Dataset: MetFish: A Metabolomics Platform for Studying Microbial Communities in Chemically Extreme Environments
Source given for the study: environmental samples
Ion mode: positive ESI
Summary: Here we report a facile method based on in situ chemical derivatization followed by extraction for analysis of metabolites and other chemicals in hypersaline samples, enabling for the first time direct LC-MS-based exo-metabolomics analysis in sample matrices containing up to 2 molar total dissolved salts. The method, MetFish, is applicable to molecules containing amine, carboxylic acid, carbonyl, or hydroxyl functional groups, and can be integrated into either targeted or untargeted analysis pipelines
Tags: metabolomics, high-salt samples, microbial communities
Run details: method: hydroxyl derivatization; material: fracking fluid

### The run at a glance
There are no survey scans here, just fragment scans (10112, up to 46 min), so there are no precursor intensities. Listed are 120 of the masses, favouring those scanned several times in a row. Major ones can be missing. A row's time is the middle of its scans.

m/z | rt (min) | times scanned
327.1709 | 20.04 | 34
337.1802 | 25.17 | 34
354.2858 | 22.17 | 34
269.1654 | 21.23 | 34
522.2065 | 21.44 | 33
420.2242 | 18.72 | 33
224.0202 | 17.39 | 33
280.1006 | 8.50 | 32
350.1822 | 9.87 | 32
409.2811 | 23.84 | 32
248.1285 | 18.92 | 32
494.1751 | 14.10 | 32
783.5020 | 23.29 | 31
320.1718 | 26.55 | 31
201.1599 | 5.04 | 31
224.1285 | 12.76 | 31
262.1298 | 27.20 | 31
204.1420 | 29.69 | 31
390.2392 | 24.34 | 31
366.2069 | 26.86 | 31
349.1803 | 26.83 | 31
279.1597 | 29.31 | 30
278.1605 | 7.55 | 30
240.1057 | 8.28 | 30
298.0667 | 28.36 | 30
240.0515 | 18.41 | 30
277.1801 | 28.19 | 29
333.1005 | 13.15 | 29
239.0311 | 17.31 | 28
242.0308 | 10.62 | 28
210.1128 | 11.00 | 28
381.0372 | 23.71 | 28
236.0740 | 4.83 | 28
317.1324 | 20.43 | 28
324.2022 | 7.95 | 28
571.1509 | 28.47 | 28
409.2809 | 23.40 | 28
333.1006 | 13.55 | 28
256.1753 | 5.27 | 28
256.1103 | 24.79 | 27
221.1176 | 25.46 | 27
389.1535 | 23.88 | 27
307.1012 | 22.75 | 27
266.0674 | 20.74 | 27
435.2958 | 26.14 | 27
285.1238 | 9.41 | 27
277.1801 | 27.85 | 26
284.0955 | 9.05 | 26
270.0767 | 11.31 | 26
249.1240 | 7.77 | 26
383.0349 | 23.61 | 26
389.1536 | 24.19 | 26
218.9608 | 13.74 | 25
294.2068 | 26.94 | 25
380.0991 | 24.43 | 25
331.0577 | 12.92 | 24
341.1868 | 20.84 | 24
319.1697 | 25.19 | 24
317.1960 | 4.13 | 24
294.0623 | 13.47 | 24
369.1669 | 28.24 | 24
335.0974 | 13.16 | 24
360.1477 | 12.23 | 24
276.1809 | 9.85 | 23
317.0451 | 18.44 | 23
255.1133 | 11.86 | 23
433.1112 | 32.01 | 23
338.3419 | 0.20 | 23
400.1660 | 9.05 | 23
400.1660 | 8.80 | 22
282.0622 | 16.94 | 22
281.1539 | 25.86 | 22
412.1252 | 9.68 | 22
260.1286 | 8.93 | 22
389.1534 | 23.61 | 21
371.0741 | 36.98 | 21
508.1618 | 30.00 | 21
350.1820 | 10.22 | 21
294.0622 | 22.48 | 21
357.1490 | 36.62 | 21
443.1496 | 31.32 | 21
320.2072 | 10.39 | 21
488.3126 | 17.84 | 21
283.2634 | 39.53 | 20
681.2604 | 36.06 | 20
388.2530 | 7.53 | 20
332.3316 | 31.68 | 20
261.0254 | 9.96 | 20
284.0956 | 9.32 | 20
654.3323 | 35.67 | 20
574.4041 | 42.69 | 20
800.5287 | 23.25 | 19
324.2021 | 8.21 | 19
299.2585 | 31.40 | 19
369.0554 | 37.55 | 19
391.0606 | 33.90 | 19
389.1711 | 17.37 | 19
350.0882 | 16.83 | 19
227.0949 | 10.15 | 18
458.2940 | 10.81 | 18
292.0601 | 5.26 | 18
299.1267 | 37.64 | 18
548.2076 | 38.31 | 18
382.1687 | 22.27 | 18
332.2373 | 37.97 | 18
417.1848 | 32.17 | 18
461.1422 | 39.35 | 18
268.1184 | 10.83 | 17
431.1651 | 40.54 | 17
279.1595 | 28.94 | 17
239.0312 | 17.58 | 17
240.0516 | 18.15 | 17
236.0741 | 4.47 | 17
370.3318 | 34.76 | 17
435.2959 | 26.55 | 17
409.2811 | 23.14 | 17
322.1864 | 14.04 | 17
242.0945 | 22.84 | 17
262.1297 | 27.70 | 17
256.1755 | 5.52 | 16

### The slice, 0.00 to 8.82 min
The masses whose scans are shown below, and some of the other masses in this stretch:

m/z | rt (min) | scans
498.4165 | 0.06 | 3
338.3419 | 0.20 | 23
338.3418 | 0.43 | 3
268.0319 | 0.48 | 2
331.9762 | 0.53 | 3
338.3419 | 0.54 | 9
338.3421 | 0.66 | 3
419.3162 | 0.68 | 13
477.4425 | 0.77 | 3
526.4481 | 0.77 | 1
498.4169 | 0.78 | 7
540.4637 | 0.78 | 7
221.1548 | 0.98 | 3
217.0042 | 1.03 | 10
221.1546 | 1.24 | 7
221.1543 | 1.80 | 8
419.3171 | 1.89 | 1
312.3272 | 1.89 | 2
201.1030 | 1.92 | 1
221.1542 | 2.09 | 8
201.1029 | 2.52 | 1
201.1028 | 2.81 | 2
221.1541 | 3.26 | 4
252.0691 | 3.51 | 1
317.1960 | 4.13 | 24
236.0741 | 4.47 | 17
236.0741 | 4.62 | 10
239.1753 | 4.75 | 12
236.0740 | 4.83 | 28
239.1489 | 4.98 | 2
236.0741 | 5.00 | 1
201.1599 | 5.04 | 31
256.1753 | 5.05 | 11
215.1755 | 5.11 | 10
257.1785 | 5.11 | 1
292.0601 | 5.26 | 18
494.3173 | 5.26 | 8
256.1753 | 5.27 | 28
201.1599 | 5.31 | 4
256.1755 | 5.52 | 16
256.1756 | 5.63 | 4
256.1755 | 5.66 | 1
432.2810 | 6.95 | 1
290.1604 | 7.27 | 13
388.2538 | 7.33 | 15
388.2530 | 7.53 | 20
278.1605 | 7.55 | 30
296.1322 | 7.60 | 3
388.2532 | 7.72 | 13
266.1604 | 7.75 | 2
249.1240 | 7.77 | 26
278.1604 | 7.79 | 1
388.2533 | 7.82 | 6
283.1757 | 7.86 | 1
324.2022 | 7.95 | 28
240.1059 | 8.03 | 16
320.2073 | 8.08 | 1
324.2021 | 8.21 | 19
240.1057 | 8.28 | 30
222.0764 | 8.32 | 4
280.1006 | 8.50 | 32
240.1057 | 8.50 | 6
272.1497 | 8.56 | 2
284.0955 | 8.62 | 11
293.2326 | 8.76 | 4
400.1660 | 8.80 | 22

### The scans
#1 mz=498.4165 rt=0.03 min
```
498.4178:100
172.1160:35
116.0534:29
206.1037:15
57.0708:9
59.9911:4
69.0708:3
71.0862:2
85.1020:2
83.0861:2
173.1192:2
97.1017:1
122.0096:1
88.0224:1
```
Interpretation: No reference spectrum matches. No formula scored well. Fragments with one fitting formula: 85.1020 C6H13+, 71.0862 C5H11+, 69.0708 C5H9+, 57.0708 C4H9+.

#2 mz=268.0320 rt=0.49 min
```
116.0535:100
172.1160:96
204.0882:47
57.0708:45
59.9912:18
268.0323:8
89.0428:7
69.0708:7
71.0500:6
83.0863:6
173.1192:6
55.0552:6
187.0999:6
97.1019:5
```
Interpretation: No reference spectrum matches. No formula scored well. Fragments with one fitting formula: 57.0708 C4H9+.

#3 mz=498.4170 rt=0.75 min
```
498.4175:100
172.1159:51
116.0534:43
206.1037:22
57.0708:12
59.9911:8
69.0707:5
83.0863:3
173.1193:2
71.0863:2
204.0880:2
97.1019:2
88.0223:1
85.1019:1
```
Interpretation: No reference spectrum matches. No formula scored well. Fragments with one fitting formula: 83.0863 C6H11+, 69.0707 C5H9+, 57.0708 C4H9+.

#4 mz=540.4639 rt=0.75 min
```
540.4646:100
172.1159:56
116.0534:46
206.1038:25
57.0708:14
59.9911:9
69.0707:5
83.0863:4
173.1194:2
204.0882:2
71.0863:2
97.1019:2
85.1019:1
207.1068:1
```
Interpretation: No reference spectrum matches. Tentative formulas, best first: C33H66NS2+ 0.28. Fragments with one fitting formula: 83.0863 C6H11+, 69.0707 C5H9+, 57.0708 C4H9+.

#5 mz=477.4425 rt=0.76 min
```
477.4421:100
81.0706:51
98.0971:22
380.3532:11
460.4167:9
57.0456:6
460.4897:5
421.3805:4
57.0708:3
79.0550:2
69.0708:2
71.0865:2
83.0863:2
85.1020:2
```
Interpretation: Tentative composition C30H57N2O2+.
Peak assignments: 57.0456 = C2H5N2+ | 57.0708 = C4H9+ | 69.0708 = C5H9+ | 79.0550 = C6H7+ | 81.0706 = C6H9+ | 98.0971 = C6H12N+ | 380.3532 = C24H46NO2+ | 421.3805 = C26H49N2O2+ | 460.4167 = C30H54NO2+ | 477.4421 = C30H57N2O2+ (precursor)

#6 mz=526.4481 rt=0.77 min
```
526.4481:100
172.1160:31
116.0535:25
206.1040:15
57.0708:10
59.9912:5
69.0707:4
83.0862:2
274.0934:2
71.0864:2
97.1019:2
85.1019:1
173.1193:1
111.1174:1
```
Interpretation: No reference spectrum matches. No formula scored well. Fragments with one fitting formula: 97.1019 C7H13+, 83.0862 C6H11+, 71.0864 C5H11+, 69.0707 C5H9+, 57.0708 C4H9+.

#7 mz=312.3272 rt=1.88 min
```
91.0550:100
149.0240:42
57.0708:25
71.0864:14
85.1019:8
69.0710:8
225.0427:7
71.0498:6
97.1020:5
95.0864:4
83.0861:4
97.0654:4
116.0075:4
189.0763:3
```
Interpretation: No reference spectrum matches. No formula scored well. Fragments with one fitting formula: 97.1020 C7H13+, 91.0550 C7H7+, 85.1019 C6H13+, 71.0864 C5H11+, 71.0498 C4H7O+, 57.0708 C4H9+. Often a marker: 91.0550 (benzyl or tropylium); isomers are possible.

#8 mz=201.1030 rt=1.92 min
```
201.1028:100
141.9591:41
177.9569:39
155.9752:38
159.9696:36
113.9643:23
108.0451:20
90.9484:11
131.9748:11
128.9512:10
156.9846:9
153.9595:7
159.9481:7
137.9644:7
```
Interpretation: The ion is C12H13N2O+. Much of the strong signal is not assigned to this ion.

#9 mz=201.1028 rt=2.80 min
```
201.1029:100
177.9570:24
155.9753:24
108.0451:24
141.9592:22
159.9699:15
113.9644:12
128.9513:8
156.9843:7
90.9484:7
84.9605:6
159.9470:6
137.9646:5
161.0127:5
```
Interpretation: The ion is C12H13N2O+.

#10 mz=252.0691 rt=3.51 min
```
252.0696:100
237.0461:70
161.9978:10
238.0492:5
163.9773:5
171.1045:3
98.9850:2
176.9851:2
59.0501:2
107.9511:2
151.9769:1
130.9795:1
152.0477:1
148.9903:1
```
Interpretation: Ion C12H14NO3S+, likely [M+H]+ of C12H13NO3S; structure open. Class: Naphthalenes.
Peak assignments: 237.0461 = C11H11NO3S+• | 252.0696 = C12H14NO3S+ (precursor)
Possible structures for C12H13NO3S [M+H]+ (probability): Dansyl acid, CN(C)c1cccc2c(S(=O)(=O)O)cccc12 0.50 | 5-(dimethylamino)-2-naphthalenesulfonic acid, CN(C)c1cccc2cc(S(=O)(=O)O)ccc12 0.04 | not listed 0.46

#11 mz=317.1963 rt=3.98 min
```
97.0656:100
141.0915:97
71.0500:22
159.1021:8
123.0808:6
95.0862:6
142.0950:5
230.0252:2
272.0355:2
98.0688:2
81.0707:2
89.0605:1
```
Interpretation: Tentative composition C16H29O6+.
Peak assignments: 71.0500 = C4H7O+ | 95.0862 = C7H11+ | 97.0656 = C6H9O+ | 123.0808 = C8H11O+ | 141.0915 = C8H13O2+ | 159.1021 = C8H15O3+

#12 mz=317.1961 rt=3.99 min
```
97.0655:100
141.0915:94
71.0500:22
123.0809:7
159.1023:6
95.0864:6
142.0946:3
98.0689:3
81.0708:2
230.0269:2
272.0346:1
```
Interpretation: Tentative composition C16H29O6+.
Peak assignments: 71.0500 = C4H7O+ | 95.0864 = C7H11+ | 97.0655 = C6H9O+ | 123.0809 = C8H11O+ | 141.0915 = C8H13O2+ | 159.1023 = C8H15O3+

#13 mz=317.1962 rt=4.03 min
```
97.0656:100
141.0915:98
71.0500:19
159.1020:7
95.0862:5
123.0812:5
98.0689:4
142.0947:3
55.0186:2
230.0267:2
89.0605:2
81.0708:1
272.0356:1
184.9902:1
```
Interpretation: Tentative composition C16H29O6+.
Peak assignments: 71.0500 = C4H7O+ | 95.0862 = C7H11+ | 97.0656 = C6H9O+ | 123.0812 = C8H11O+ | 141.0915 = C8H13O2+ | 159.1020 = C8H15O3+

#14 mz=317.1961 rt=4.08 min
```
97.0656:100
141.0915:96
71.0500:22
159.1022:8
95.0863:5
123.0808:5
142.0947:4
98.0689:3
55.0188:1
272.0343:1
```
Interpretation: Tentative composition C16H29O6+.
Peak assignments: 71.0500 = C4H7O+ | 95.0863 = C7H11+ | 97.0656 = C6H9O+ | 123.0808 = C8H11O+ | 141.0915 = C8H13O2+ | 159.1022 = C8H15O3+

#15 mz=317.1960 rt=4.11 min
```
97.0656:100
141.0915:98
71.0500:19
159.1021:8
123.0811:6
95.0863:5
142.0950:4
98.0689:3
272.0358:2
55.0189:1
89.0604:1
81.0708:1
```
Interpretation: Tentative composition C16H29O6+.
Peak assignments: 71.0500 = C4H7O+ | 95.0863 = C7H11+ | 97.0656 = C6H9O+ | 123.0811 = C8H11O+ | 141.0915 = C8H13O2+ | 159.1021 = C8H15O3+

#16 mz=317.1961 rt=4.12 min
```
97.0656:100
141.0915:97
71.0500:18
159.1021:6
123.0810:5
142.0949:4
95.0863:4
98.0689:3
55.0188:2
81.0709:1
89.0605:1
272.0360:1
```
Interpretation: Tentative composition C16H29O6+.
Peak assignments: 71.0500 = C4H7O+ | 95.0863 = C7H11+ | 97.0656 = C6H9O+ | 123.0810 = C8H11O+ | 141.0915 = C8H13O2+ | 159.1021 = C8H15O3+

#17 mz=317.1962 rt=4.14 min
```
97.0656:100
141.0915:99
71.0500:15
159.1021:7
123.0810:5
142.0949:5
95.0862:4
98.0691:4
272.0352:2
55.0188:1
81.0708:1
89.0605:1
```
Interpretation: Tentative composition C16H29O6+.
Peak assignments: 71.0500 = C4H7O+ | 95.0862 = C7H11+ | 97.0656 = C6H9O+ | 123.0810 = C8H11O+ | 141.0915 = C8H13O2+ | 159.1021 = C8H15O3+

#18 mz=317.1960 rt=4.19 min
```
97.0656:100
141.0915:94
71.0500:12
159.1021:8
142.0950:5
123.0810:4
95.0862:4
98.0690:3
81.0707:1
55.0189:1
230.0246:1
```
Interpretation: Tentative composition C16H29O6+.
Peak assignments: 71.0500 = C4H7O+ | 97.0656 = C6H9O+ | 123.0810 = C8H11O+ | 141.0915 = C8H13O2+ | 159.1021 = C8H15O3+

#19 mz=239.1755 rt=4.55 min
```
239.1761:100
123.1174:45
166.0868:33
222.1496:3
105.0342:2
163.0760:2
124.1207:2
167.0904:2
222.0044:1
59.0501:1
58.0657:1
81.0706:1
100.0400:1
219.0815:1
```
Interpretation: Ion C13H23N2O2+, likely [M+H]+ of C13H22N2O2; structure open.
Peak assignments: 105.0342 = C7H5O+ | 123.1174 = C9H15+ | 166.0868 = C9H12NO2+ | 222.1496 = C13H20NO2+ | 239.1761 = C13H23N2O2+ (precursor)
Possible structures for C13H22N2O2 [M+H]+ (probability): 1-(2,2,6,6-tetramethylpiperidin-4-yl)pyrrolidine-2,5-dione, CC1(C)CC(N2C(=O)CCC2=O)CC(C)(C)N1 0.30 | 1-(2,2,6,6-tetramethylpiperidin-4-yl)pyrrolidine-2,4-dione, CC1(C)CC(N2CC(=O)CC2=O)CC(C)(C)N1 0.12 | 3-(2,2,6,6-tetramethylpiperidin-4-yl)pyrrolidine-2,5-dione, CC1(C)CC(C2CC(=O)NC2=O)CC(C)(C)N1 0.04 | not listed 0.54

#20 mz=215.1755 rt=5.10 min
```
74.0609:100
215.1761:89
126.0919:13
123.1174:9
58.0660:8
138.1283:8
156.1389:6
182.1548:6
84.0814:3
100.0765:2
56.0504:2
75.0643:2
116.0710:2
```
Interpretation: Ion C11H23N2O2+, likely [M+H]+ of C11H22N2O2; structure open. Class: Piperidines.
Peak assignments: 58.0660 = C3H8N+ | 74.0609 = C3H8NO+ | 123.1174 = C9H15+ | 126.0919 = C7H12NO+ | 138.1283 = C9H16N+ | 156.1389 = C9H18NO+ | 215.1761 = C11H23N2O2+ (precursor)
Possible structures for C11H22N2O2 [M+H]+ (probability): N-(1-hydroxy-2,2,6,6-tetramethylpiperidin-4-yl)acetamide, CC(=O)NC1CC(C)(C)N(O)C(C)(C)C1 0.42 | N-(1-hydroxy-2,2,6,6-tetramethylpiperidin-3-yl)acetamide, CC(=O)NC1CCC(C)(C)N(O)C1(C)C 0.17 | CC(=O)NCC1CC(C)(C)N(O)C1(C)C 0.06 | N-(1-hydroxy-2,2,3,3-tetramethylpiperidin-4-yl)acetamide, CC(=O)NC1CCN(O)C(C)(C)C1(C)C 0.06 | N-(1-hydroxy-2,2,4,6-tetramethylpiperidin-4-yl)acetamide, CC(=O)NC1(C)CC(C)N(O)C(C)(C)C1 0.05 | not listed 0.24

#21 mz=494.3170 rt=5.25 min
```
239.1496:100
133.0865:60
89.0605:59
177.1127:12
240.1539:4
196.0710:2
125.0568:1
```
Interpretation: [2M+NH4]+ of C10H22O6, probably pentaethylene glycol, OCCOCCOCCOCCOCCO. Class: Organooxygen compounds. Another ion of the same compound would help confirm this.
Peak assignments: 89.0605 = C4H9O2+ (*CCOCCO) | 133.0865 = C6H13O3+ (*CCOCCOCCO) | 177.1127 = C8H17O4+ (*CCOCCOCCOCCO) | 239.1496 = C10H23O6+

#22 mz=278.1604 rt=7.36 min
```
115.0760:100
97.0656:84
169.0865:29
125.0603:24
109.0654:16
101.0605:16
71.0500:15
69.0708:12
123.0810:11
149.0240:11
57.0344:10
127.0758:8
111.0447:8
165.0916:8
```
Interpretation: Ion C12H24NO6+, likely [M+NH4]+ of C12H20O6; structure open.
Peak assignments: 57.0344 = C3H5O+ | 69.0708 = C5H9+ | 71.0500 = C4H7O+ | 97.0656 = C6H9O+ | 101.0605 = C5H9O2+ | 109.0654 = C7H9O+ | 111.0447 = C6H7O2+ | 115.0760 = C6H11O2+ | 123.0810 = C8H11O+ | 125.0603 = C7H9O2+ | 127.0758 = C7H11O2+ | 149.0240 = C8H5O3+ | 165.0916 = C10H13O2+ | 169.0865 = C9H13O3+

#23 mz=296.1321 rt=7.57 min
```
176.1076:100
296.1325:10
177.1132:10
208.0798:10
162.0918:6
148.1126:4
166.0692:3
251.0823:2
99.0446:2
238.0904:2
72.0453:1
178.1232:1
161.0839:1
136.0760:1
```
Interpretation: Tentative composition C15H22NO3S+.
Peak assignments: 148.1126 = C10H14N+ | 162.0918 = C10H12NO+ | 176.1076 = C11H14NO+ | 208.0798 = C11H14NOS+ | 296.1325 = C15H22NO3S+ (precursor)

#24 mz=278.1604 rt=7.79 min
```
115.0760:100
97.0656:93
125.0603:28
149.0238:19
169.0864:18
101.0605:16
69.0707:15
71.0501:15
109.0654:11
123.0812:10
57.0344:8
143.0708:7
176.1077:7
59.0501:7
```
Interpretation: Ion C12H24NO6+, likely [M+NH4]+ of C12H20O6; structure open.
Peak assignments: 57.0344 = C3H5O+ | 59.0501 = C3H7O+ | 69.0707 = C5H9+ | 71.0501 = C4H7O+ | 97.0656 = C6H9O+ | 101.0605 = C5H9O2+ | 109.0654 = C7H9O+ | 115.0760 = C6H11O2+ | 123.0812 = C8H11O+ | 125.0603 = C7H9O2+ | 143.0708 = C7H11O3+ | 149.0238 = C8H5O3+ | 169.0864 = C9H13O3+ | 176.1077 = C11H14NO+

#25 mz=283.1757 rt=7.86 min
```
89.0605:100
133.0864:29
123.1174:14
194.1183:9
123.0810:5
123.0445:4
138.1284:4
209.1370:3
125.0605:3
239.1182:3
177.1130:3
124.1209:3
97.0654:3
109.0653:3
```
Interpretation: [M+H]+ of C12H26O7; probably Hexaethylene glycol, OCCOCCOCCOCCOCCOCCO or a near isomer. Class: Organooxygen compounds.
Peak assignments: 89.0605 = C4H9O2+ | 123.0445 = C7H7O2+ | 123.0810 = C8H11O+ | 123.1174 = C9H15+ | 133.0864 = C6H13O3+
Possible structures for C12H26O7 [M+H]+ (probability): Hexaethylene glycol, OCCOCCOCCOCCOCCOCCO 0.45 | not listed 0.55

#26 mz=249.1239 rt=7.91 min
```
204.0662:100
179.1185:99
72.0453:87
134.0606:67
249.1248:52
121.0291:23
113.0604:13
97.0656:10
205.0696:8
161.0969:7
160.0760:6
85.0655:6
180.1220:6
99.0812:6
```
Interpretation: Ion C13H17N2O3+, likely [M+H]+ of C13H16N2O3; structure open. Class: Benzene and substituted derivatives.
Peak assignments: 72.0453 = C3H6NO+ | 85.0655 = C5H9O+ | 97.0656 = C6H9O+ | 99.0812 = C6H11O+ | 113.0604 = C6H9O2+ | 121.0291 = C7H5O2+ | 134.0606 = C8H8NO+ | 160.0760 = C10H10NO+ | 161.0969 = C11H13O+ | 179.1185 = C10H15N2O+ | 204.0662 = C11H10NO3+ | 249.1248 = C13H17N2O3+ (precursor)

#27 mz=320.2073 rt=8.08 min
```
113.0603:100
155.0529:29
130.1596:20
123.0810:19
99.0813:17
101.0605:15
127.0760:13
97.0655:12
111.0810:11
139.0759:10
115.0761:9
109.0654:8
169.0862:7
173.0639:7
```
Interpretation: Ion C15H30NO6+, likely [M+NH4]+ of C15H26O6; structure open.
Peak assignments: 97.0655 = C6H9O+ | 99.0813 = C6H11O+ | 101.0605 = C5H9O2+ | 109.0654 = C7H9O+ | 111.0810 = C7H11O+ | 113.0603 = C6H9O2+ | 115.0761 = C6H11O2+ | 123.0810 = C8H11O+ | 127.0760 = C7H11O2+ | 139.0759 = C8H11O2+ | 169.0862 = C9H13O3+
Possible structures for C15H26O6 [M+NH4]+ (probability): CC1(C)OCC(C2OC(C)(C)OC2C2COC(C)(C)O2)O1 0.21 | not listed 0.79

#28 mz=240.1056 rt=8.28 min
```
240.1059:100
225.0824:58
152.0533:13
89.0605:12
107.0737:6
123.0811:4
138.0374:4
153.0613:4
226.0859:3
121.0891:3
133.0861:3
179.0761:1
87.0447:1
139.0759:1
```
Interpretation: Ion C12H18NO2S+, likely [M+H]+ of C12H17NO2S; structure open.
Peak assignments: 123.0811 = C8H11O+ | 138.0374 = C7H8NS+ | 152.0533 = C8H10NS+ | 225.0824 = C11H15NO2S+• | 240.1059 = C12H18NO2S+ (precursor)

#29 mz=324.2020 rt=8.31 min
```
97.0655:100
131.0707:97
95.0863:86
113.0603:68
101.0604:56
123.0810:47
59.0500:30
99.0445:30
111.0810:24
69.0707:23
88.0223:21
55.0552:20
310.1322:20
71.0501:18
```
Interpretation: Ion C14H30NO7+, likely [M+NH4]+ of C14H26O7; structure open.
Peak assignments: 55.0552 = C4H7+ | 59.0500 = C3H7O+ | 69.0707 = C5H9+ | 71.0501 = C4H7O+ | 95.0863 = C7H11+ | 97.0655 = C6H9O+ | 99.0445 = C5H7O2+ | 101.0604 = C5H9O2+ | 111.0810 = C7H11O+ | 113.0603 = C6H9O2+ | 123.0810 = C8H11O+ | 131.0707 = C6H11O3+

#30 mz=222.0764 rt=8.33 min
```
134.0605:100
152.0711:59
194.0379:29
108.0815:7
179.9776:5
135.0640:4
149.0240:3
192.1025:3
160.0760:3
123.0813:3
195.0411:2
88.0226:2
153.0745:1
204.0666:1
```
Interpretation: Ion C11H12NO4+, likely [M+H]+ of C11H11NO4; structure open. Class: Benzene and substituted derivatives.
Peak assignments: 108.0815 = C7H10N+ | 134.0605 = C8H8NO+ | 152.0711 = C8H10NO2+

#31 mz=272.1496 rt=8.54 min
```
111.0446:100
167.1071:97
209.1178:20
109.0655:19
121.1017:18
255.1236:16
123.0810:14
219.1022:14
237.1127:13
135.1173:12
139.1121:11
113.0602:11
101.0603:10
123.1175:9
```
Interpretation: The ion is C13H22NO5+.
Peak assignments: 101.0603 = C5H9O2+ | 109.0655 = C7H9O+ | 111.0446 = C6H7O2+ | 113.0602 = C6H9O2+ | 121.1017 = C9H13+ | 123.0810 = C8H11O+ | 123.1175 = C9H15+ | 135.1173 = C10H15+ | 139.1121 = C9H15O+ | 167.1071 = C10H15O2+ | 209.1178 = C12H17O3+ | 219.1022 = C13H15O3+ | 237.1127 = C13H17O4+ | 255.1236 = C13H19O5+

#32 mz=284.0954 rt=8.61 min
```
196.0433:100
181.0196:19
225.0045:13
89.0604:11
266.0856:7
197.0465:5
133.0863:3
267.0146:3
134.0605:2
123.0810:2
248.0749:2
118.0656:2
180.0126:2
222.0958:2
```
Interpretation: Ion C13H18NO4S+, likely [M+H]+ of C13H17NO4S; structure open.
Peak assignments: 89.0604 = C4H9O2+ | 181.0196 = C8H7NO2S+• | 196.0433 = C9H10NO2S+ | 266.0856 = C13H16NO3S+

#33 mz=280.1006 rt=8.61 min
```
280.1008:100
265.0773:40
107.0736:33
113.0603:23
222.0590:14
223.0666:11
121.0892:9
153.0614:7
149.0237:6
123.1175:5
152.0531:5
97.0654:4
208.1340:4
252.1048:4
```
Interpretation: Tentative composition C14H18NO3S+.
Peak assignments: 97.0654 = C6H9O+ | 107.0736 = C7H9N+• | 113.0603 = C6H9O2+ | 121.0892 = C8H11N+• | 123.1175 = C9H15+ | 149.0237 = C8H5O3+ | 152.0531 = C8H10NS+ | 153.0614 = C8H11NS+• | 208.1340 = C12H18NO2+ | 222.0590 = C11H12NO2S+ | 223.0666 = C11H13NO2S+• | 265.0773 = C13H15NO3S+• | 280.1008 = C14H18NO3S+ (precursor)

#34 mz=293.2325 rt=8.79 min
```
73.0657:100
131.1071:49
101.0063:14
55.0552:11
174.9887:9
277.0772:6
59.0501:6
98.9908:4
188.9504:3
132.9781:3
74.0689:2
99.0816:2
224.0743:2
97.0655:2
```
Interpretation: Ion C15H33O5+, likely [M+H]+ of C15H32O5; structure open. Class: Organooxygen compounds.
Peak assignments: 55.0552 = C4H7+ | 59.0501 = C3H7O+ | 73.0657 = C4H9O+ | 131.1071 = C7H15O2+
Possible structures for C15H32O5 [M+H]+ (probability): 1-ethoxy-2-[2-[2-(2-methoxypropoxy)propoxy]propoxy]propane, CCOCC(C)OCC(C)OCC(C)OCC(C)OC 0.19 | 2-[2-[2-(2-ethoxypropoxy)propoxy]propoxy]-1-methoxypropane, CCOC(C)COC(C)COC(C)COC(C)COC 0.06 | not listed 0.75

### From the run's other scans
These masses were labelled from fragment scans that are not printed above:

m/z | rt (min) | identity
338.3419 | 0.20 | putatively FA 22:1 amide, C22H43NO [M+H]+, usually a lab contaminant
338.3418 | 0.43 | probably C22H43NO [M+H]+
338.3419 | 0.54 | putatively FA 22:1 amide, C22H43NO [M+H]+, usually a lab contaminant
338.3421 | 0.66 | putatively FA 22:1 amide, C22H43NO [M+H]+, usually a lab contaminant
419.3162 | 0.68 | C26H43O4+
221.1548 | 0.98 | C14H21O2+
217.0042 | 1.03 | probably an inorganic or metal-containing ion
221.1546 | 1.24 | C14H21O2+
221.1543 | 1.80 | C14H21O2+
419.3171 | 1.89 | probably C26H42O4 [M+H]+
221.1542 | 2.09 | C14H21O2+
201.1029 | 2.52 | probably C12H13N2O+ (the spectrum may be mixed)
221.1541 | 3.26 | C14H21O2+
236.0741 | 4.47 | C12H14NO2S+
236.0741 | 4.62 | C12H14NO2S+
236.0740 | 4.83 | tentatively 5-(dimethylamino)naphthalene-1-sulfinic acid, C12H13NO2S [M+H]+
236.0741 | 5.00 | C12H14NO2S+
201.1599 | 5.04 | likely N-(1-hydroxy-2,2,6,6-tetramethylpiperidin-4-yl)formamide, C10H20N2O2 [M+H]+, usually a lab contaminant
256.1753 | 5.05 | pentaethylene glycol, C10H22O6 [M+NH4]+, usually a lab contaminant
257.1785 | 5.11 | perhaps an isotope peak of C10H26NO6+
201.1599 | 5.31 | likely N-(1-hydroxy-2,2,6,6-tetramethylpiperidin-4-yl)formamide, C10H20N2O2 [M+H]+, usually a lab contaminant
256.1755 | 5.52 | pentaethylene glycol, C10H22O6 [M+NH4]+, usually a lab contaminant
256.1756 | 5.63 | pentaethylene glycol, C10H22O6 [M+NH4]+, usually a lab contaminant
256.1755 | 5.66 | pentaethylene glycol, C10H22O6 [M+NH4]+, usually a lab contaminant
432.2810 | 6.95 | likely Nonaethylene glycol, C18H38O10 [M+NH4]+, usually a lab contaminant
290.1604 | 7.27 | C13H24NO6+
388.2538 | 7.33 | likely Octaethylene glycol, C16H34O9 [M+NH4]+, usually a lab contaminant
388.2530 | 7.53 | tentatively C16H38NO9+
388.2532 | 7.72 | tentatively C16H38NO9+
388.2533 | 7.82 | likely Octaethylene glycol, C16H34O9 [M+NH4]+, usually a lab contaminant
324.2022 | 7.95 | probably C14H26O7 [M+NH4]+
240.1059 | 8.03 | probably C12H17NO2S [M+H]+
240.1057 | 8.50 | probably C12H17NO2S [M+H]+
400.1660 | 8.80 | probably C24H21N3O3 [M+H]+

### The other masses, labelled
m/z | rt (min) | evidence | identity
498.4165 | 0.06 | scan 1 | unknown
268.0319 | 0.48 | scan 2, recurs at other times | unknown (perhaps background, or a peak's tail)
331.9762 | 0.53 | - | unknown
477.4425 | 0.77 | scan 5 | tentatively C30H57N2O2+
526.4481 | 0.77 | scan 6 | unknown
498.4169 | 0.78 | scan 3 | unknown
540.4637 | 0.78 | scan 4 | unknown
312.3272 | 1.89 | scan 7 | unknown
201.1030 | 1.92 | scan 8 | probably C12H13N2O+ (the spectrum may be mixed)
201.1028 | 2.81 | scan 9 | probably C12H13N2O+
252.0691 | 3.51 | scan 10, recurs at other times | probably C12H13NO3S [M+H]+ (perhaps background, or a peak's tail)
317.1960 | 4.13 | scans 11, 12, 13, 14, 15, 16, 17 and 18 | tentatively C16H29O6+
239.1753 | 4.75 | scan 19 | probably C13H22N2O2 [M+H]+
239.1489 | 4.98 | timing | probably [M+H]+ of the molecule that gives 256.1753 (pentaethylene glycol), usually a lab contaminant
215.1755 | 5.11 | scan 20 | probably C11H22N2O2 [M+H]+
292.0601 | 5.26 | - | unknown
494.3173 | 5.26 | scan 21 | likely pentaethylene glycol, C10H22O6 [2M+NH4]+, usually a lab contaminant
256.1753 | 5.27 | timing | probably [M+NH4]+ of the molecule that gives 494.3173 (likely pentaethylene glycol), usually a lab contaminant
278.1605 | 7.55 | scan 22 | probably C12H20O6 [M+NH4]+
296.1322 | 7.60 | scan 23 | tentatively C15H22NO3S+
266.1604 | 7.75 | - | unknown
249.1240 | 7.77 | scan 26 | probably C13H16N2O3 [M+H]+
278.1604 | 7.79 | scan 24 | probably C12H20O6 [M+NH4]+
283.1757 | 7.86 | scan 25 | likely Hexaethylene glycol or an isomer, C12H26O7 [M+H]+, usually a lab contaminant
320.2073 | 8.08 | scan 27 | probably C15H26O6 [M+NH4]+
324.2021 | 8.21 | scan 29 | probably C14H26O7 [M+NH4]+
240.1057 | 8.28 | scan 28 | probably C12H17NO2S [M+H]+
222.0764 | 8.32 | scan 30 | probably C11H11NO4 [M+H]+
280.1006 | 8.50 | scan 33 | tentatively C14H18NO3S+
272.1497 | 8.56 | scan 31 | C13H22NO5+
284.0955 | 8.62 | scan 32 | probably C13H17NO4S [M+H]+
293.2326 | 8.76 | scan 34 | probably C15H32O5 [M+H]+

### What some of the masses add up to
- At 5.05 min, 2 masses probably come from one molecule, pentaethylene glycol (C10H22O6), usually a lab contaminant: 256.1753 [M+NH4]+ and 239.1489 [M+H]+.
- At 5.26 min, 2 masses probably come from one molecule, likely pentaethylene glycol (C10H22O6), usually a lab contaminant: 494.3173 [2M+NH4]+ and 256.1753 [M+NH4]+.